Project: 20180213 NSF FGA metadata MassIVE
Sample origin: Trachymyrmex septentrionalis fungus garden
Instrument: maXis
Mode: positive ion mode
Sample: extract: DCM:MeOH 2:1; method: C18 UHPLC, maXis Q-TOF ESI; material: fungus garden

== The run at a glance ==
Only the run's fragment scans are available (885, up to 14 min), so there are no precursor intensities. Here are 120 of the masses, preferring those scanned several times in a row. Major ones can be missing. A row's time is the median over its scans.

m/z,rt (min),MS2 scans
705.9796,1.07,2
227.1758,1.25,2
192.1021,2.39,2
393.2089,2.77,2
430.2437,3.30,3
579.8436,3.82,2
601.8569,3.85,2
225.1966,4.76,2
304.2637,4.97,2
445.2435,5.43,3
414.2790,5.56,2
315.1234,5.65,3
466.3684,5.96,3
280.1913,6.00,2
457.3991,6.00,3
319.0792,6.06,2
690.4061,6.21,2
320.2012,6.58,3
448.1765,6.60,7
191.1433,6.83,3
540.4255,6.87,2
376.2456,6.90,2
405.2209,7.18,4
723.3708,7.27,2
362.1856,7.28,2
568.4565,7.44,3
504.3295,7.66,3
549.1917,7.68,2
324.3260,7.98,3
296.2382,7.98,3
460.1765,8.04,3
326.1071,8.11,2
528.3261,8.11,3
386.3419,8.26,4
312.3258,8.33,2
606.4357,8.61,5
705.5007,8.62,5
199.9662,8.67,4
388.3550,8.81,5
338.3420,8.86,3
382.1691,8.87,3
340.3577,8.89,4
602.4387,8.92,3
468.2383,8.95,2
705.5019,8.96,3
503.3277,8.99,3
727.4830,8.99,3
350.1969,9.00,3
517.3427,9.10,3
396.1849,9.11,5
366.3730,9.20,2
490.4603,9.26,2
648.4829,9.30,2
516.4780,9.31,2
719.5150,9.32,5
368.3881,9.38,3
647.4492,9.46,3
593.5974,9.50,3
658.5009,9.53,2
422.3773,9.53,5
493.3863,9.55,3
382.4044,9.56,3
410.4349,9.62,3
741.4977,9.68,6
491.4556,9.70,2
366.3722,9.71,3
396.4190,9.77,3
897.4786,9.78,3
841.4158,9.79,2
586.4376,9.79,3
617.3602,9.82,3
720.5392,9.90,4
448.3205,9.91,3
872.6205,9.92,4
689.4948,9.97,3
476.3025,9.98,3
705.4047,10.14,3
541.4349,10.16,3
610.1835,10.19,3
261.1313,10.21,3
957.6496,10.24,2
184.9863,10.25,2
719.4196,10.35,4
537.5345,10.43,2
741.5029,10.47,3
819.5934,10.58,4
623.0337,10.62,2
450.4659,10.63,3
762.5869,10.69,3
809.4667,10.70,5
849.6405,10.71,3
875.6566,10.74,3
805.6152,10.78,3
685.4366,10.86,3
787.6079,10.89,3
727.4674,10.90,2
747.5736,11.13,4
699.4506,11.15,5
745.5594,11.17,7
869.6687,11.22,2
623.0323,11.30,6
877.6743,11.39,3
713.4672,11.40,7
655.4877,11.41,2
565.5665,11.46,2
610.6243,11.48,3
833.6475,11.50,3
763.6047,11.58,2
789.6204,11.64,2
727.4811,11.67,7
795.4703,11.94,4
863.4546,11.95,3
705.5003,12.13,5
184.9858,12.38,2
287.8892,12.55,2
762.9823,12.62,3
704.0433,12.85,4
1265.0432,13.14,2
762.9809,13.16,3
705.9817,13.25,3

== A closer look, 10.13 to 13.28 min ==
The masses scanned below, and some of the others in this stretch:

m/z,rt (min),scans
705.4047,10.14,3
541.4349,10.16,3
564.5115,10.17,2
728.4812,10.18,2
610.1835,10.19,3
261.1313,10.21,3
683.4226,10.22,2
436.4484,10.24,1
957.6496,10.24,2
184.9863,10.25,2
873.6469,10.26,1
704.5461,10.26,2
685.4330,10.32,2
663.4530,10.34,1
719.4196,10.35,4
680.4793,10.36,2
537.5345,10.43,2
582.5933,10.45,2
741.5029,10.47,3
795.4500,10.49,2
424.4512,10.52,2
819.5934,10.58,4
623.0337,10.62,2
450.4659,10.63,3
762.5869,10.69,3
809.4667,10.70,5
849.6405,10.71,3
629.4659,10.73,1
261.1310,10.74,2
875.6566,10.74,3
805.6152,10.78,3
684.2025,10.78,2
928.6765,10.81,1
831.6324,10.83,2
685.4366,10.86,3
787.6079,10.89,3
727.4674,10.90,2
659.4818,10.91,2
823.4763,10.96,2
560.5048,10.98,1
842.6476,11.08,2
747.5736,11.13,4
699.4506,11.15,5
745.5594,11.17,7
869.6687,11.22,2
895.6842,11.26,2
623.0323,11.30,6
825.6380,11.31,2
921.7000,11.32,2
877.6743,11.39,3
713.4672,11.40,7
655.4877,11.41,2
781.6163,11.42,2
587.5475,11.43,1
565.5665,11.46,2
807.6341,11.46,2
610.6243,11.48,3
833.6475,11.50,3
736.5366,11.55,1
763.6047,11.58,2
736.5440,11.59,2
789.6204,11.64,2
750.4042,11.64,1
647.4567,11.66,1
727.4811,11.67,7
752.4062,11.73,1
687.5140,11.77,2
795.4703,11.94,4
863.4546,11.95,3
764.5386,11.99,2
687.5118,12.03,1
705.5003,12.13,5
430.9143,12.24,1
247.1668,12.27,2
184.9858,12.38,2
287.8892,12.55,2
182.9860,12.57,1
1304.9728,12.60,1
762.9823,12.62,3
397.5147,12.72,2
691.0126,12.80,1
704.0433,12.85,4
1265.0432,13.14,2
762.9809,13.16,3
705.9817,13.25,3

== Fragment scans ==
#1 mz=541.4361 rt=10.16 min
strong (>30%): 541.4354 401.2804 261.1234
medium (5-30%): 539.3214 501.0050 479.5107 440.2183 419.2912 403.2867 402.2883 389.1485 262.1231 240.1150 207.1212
Candidate ion formulas, none certain: C34H57N2O3+ 0.20.

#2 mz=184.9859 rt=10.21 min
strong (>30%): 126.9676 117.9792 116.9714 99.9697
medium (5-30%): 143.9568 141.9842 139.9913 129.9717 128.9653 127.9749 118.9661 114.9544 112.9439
Reads as inorganic or metal-containing ion.

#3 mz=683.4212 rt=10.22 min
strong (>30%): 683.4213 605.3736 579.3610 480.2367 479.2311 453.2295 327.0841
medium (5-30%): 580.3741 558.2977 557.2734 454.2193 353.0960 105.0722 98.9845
Precursor loses C6H6 to 605.3736.

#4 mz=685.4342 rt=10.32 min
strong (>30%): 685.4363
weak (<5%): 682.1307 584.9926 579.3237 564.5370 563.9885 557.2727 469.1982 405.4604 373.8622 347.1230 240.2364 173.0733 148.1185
The ion is C42H63NaO4P+. Another ion of the same compound would help confirm this.

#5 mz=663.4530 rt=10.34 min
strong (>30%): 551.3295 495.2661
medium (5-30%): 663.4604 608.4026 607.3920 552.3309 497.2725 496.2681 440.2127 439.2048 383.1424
[M+H]+ of Tris(2,4-di-tert-butylphenyl)phosphate (C42H63O4P); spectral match. CC(C)(C)c1ccc(OP(=O)(Oc2ccc(C(C)(C)C)cc2C(C)(C)C)Oc2ccc(C(C)(C)C)cc2C(C)(C)C)c(C(C)(C)C)c1.
Fragment ions: 607.3920 C38H56O4P+ loss of C4H8; 551.3295 C34H48O4P+; 495.2661 C30H40O4P+; 439.2048 C26H32O4P+; 383.1424 C22H24O4P+

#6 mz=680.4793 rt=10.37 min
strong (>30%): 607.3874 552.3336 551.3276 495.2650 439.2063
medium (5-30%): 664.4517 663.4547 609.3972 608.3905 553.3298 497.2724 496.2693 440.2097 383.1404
Appears at about the same time as scan 5, and together they fit one molecule, C42H63O4P, as [M+H]+ there and [M+NH4]+ here. [M+NH4]+ of C42H63O4P, probably Tris(2,4-di-tert-butylphenyl)phosphate, CC(C)(C)c1ccc(OP(=O)(Oc2ccc(C(C)(C)C)cc2C(C)(C)C)Oc2ccc(C(C)(C)C)cc2C(C)(C)C)c(C(C)(C)C)c1.
Candidates for C42H63O4P [M+NH4]+, with the chance of each: 79% Tris(2,4-di-tert-butylphenyl)phosphate, CC(C)(C)c1ccc(OP(=O)(Oc2ccc(C(C)(C)C)cc2C(C)(C)C)Oc2ccc(C(C)(C)C)cc2C(C)(C)C)c(C(C)(C)C)c1; 21% not listed
Fragment ions: 664.4517 C41H63NO4P+ loss of CH4; 663.4547 C42H64O4P+ loss of NH3; 607.3874 C38H56O4P+ loss of C4H11N; 551.3276 C34H48O4P+; 495.2650 C30H40O4P+; 383.1404 C22H24O4P+

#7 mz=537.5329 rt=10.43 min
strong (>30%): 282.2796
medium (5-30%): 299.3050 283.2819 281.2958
Tentatively N-[2-(hexadecanoylamino)ethyl]hexadecanamide, CCCCCCCCCCCCCCCC(=O)NCCNC(=O)CCCCCCCCCCCCCCC or a related isomer (C34H68N2O2, [M+H]+).
Fragment ions: 299.3050 C18H39N2O+; 282.2796 C18H36NO+; 281.2958 C18H37N2+

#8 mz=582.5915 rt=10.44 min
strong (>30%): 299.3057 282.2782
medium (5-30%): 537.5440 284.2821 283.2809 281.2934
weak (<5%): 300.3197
Tentatively N-[2-(hexadecanoylamino)ethyl]octadecanamide, CCCCCCCCCCCCCCCCCC(=O)NCCNC(=O)CCCCCCCCCCCCCCC or a related isomer (C36H72N2O2, [M+NH4]+).
Fragment ions: 299.3057 C18H39N2O+; 282.2782 C18H36NO+; 281.2934 C18H37N2+

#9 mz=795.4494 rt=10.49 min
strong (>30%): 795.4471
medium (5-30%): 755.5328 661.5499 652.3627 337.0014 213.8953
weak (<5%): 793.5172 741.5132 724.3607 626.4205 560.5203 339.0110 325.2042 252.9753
Tentative composition C40H68NaO14+.

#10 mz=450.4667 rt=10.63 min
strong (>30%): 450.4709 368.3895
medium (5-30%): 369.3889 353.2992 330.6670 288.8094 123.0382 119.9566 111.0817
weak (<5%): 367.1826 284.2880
Candidate ion formulas, none certain: C30H60NO+ 0.22.

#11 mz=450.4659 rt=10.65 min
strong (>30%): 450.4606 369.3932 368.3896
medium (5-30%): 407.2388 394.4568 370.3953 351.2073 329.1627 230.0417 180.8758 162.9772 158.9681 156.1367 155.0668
Tentative composition C30H60NO+.
Fragment ions: 450.4606 C30H60NO+ precursor; 368.3896 C24H50NO+ loss of C6H10; 156.1367 C9H18NO+

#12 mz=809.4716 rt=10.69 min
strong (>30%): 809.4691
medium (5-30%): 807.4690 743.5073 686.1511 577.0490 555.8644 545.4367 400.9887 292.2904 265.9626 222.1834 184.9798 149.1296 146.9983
Tentative composition C42H75KO10P+. Another ion of the same compound would help confirm this.

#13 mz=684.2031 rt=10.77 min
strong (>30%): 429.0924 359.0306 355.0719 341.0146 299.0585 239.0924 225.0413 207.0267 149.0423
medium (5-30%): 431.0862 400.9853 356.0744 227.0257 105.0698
Reads as siloxane background ion. A better scan would help confirm this.

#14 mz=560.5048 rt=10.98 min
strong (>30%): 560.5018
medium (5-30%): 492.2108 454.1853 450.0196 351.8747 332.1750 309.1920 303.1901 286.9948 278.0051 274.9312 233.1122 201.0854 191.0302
Tentative composition C34H67NNaO3+. Another ion of the same compound would help confirm this.

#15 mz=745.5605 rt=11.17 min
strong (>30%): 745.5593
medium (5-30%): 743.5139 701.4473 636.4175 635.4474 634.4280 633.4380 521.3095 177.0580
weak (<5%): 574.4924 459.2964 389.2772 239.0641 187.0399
Tentative composition C45H77O8+. A better scan would help confirm this.

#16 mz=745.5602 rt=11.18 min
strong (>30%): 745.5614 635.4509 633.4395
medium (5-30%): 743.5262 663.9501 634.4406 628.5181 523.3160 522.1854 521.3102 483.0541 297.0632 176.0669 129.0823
Tentative composition C45H77O8+. A better scan would help confirm this.

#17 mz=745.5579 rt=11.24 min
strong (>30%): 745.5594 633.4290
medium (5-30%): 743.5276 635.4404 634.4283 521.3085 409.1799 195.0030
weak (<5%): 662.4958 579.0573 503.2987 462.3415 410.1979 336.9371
Tentative composition C45H77O8+. A better scan would help confirm this.

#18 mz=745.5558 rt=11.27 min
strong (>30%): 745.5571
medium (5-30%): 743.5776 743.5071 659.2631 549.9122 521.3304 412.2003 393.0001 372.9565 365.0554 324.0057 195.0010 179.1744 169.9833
Tentative composition C45H77O8+. A better scan would help confirm this.

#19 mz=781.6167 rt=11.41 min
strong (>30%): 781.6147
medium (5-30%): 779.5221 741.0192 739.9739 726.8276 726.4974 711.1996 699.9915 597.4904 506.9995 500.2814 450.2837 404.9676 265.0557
Tentative composition C45H86N2O6P+. A better scan would help confirm this.

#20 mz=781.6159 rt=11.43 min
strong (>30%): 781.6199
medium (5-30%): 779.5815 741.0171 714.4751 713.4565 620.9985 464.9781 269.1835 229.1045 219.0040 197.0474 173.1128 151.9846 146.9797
Tentative composition C45H86N2O6P+. A better scan would help confirm this.

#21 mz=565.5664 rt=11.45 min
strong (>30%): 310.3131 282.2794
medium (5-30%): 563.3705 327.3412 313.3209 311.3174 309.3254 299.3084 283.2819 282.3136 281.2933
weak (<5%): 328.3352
The ion is C36H73N2O2+. A better scan would help confirm this.

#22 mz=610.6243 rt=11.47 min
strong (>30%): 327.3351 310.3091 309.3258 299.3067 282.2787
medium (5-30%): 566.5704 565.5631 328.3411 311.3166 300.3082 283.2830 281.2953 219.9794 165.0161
Candidate ion formulas, none certain: C38H80N3O2+ 0.40. Precursor loses C2H7N to 565.5631.

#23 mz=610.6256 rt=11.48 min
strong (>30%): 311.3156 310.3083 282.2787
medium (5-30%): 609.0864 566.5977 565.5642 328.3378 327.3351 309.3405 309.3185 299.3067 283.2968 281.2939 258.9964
Candidate ion formulas, none certain: C38H80N3O2+ 0.16. Precursor loses C2H7N to 565.5642.

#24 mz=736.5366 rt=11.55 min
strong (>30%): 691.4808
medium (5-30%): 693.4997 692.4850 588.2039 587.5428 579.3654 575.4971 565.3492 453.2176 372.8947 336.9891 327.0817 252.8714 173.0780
Precursor loses C2H7N to 691.4808.

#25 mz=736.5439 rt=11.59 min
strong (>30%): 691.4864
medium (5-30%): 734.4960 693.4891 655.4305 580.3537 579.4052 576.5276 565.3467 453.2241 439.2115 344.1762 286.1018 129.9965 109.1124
Candidate ion formulas, none certain: C39H79NO9P+ 0.15. Precursor loses C2H7N to 691.4864.

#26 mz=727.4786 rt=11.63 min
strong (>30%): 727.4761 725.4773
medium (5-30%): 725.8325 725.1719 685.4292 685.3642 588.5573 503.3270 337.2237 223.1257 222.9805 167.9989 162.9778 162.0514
Precursor loses C3H6 to 685.4292.

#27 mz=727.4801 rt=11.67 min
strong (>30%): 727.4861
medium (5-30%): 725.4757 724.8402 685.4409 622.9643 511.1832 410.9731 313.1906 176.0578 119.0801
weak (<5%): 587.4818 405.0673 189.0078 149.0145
Low-mass fragments fit 119.0801 C4H11N2O2+.

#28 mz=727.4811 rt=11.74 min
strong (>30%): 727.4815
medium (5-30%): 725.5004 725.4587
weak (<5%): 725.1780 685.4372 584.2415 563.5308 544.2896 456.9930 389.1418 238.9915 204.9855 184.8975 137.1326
Precursor loses C3H6 to 685.4372. Low-mass fragments fit 137.1326 C10H17+.

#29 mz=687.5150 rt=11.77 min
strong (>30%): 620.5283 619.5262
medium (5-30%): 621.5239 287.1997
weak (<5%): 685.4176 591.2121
Reads as inorganic or metal-containing ion.

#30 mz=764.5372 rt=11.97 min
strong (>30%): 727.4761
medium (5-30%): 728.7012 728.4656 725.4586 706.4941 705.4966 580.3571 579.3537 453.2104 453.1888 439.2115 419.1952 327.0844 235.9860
Tentative composition C40H79NO10P+. Another ion of the same compound would help confirm this.

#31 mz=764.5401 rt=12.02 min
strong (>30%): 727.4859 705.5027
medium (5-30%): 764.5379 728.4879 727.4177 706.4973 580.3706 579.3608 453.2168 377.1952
Tentative composition C40H79NO10P+. Another ion of the same compound would help confirm this. Some main peaks are unassigned, so the spectrum may be mixed.

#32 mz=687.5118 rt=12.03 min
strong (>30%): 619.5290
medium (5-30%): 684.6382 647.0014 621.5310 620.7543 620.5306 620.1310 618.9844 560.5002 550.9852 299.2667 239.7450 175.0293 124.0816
Reads as inorganic or metal-containing ion. A better scan would help confirm this.

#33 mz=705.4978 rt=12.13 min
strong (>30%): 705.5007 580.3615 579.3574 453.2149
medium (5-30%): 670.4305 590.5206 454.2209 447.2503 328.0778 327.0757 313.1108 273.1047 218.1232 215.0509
Candidate ion formulas, none certain: C38H75O7P2+ 0.17.

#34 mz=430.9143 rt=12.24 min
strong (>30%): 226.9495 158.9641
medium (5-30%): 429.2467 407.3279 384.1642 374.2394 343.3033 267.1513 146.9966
Reads as salt cluster ion. A better scan would help confirm this.

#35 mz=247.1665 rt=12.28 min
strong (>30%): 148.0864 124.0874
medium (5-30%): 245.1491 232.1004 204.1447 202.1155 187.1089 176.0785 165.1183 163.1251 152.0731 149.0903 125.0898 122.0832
The ion is C12H19N6+. A better scan would help confirm this.
Fragment ions: 148.0864 C8H10N3+ loss of C4H9N3; 124.0874 C6H10N3+

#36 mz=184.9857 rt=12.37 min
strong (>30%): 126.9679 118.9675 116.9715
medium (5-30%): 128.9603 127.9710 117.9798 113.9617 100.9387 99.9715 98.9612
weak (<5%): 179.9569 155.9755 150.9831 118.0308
Reads as inorganic or metal-containing ion.

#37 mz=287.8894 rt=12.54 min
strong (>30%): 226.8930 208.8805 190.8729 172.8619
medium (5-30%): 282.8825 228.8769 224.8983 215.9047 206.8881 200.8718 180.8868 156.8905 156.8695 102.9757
Tentative composition C4H5Cl2KNO5S+.
Fragment ions: 215.9047 C2H5Cl2KNO2S+ loss of C2O3; 208.8805 C3Cl2KO4+ loss of CH5NOS; 172.8619 Cl2KO2S+

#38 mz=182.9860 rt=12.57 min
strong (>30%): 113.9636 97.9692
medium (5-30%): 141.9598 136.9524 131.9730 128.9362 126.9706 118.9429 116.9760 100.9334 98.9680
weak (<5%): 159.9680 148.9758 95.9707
Reads as inorganic or metal-containing ion.

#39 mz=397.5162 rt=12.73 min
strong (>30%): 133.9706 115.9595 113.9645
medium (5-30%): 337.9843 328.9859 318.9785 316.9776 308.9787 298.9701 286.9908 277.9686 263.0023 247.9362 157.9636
Reads as inorganic or metal-containing ion. A better scan would help confirm this.

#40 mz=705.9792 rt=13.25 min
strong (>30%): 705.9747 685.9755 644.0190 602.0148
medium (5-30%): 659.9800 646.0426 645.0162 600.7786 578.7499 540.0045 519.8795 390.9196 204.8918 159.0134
Precursor loses HF to 685.9755.

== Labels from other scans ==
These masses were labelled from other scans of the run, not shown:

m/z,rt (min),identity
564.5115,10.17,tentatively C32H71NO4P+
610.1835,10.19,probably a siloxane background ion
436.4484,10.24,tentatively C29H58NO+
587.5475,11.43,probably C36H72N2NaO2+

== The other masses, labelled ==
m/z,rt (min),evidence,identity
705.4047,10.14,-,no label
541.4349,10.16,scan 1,no label
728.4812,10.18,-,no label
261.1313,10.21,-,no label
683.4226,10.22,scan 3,no label
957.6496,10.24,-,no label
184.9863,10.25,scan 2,probably an inorganic or metal-containing ion
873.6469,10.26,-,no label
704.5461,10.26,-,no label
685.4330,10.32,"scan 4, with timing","probably [M+Na]+ of the molecule that gives 663.4530 (putatively Tris(2,4-di-tert-butylphenyl)phosphate), usually a lab contaminant"
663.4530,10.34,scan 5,"putatively Tris(2,4-di-tert-butylphenyl)phosphate, C42H63O4P [M+H]+, usually a lab contaminant"
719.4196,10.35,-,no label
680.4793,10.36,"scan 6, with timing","probably [M+NH4]+ of the molecule that gives 663.4530 (putatively Tris(2,4-di-tert-butylphenyl)phosphate), usually a lab contaminant"
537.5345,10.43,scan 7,"tentatively N-[2-(hexadecanoylamino)ethyl]hexadecanamide or an isomer, C34H68N2O2 [M+H]+, usually a lab contaminant"
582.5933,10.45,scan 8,"tentatively N-[2-(hexadecanoylamino)ethyl]octadecanamide or an isomer, C36H72N2O2 [M+NH4]+, usually a lab contaminant"
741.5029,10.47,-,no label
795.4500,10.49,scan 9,tentatively C40H68NaO14+
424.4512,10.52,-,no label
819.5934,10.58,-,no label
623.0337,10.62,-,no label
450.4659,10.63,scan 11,tentatively C30H60NO+
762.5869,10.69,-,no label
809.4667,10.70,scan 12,tentatively C42H75KO10P+
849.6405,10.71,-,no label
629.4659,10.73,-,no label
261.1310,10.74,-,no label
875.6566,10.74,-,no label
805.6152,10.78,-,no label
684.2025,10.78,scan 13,probably a siloxane background ion
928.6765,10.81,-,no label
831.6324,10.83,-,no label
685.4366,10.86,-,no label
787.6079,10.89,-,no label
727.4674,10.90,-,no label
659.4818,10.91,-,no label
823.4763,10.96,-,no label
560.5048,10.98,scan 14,tentatively C34H67NNaO3+
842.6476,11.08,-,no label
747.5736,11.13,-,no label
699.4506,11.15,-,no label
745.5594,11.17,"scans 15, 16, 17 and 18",tentatively C45H77O8+
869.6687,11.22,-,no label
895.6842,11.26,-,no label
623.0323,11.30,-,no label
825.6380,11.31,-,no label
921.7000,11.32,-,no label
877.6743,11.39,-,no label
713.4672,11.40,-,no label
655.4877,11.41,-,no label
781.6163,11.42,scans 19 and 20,tentatively C45H86N2O6P+
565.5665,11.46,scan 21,probably C36H73N2O2+
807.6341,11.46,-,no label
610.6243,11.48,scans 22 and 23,no label
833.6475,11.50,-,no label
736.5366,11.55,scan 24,no label
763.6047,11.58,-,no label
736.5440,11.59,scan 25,no label
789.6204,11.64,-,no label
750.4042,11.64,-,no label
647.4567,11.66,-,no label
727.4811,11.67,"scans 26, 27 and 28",no label
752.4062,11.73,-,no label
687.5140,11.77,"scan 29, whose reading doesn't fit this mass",no label
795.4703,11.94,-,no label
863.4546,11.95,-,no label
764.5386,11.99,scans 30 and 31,tentatively C40H79NO10P+
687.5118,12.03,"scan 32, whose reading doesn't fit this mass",no label
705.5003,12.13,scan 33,no label
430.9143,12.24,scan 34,probably a salt cluster ion
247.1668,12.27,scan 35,probably C12H19N6+
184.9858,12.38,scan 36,probably an inorganic or metal-containing ion
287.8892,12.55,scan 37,tentatively C4H5Cl2KNO5S+
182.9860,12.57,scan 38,probably an inorganic or metal-containing ion
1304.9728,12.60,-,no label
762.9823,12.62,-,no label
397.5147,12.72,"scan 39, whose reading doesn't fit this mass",no label
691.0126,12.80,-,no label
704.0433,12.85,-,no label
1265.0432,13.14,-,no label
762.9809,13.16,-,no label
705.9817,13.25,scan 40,no label

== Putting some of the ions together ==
- At 10.34 min, 3 masses probably come from one molecule, putatively Tris(2,4-di-tert-butylphenyl)phosphate (C42H63O4P), usually a lab contaminant: 663.4530 [M+H]+, 685.4330 [M+Na]+ and 680.4793 [M+NH4]+.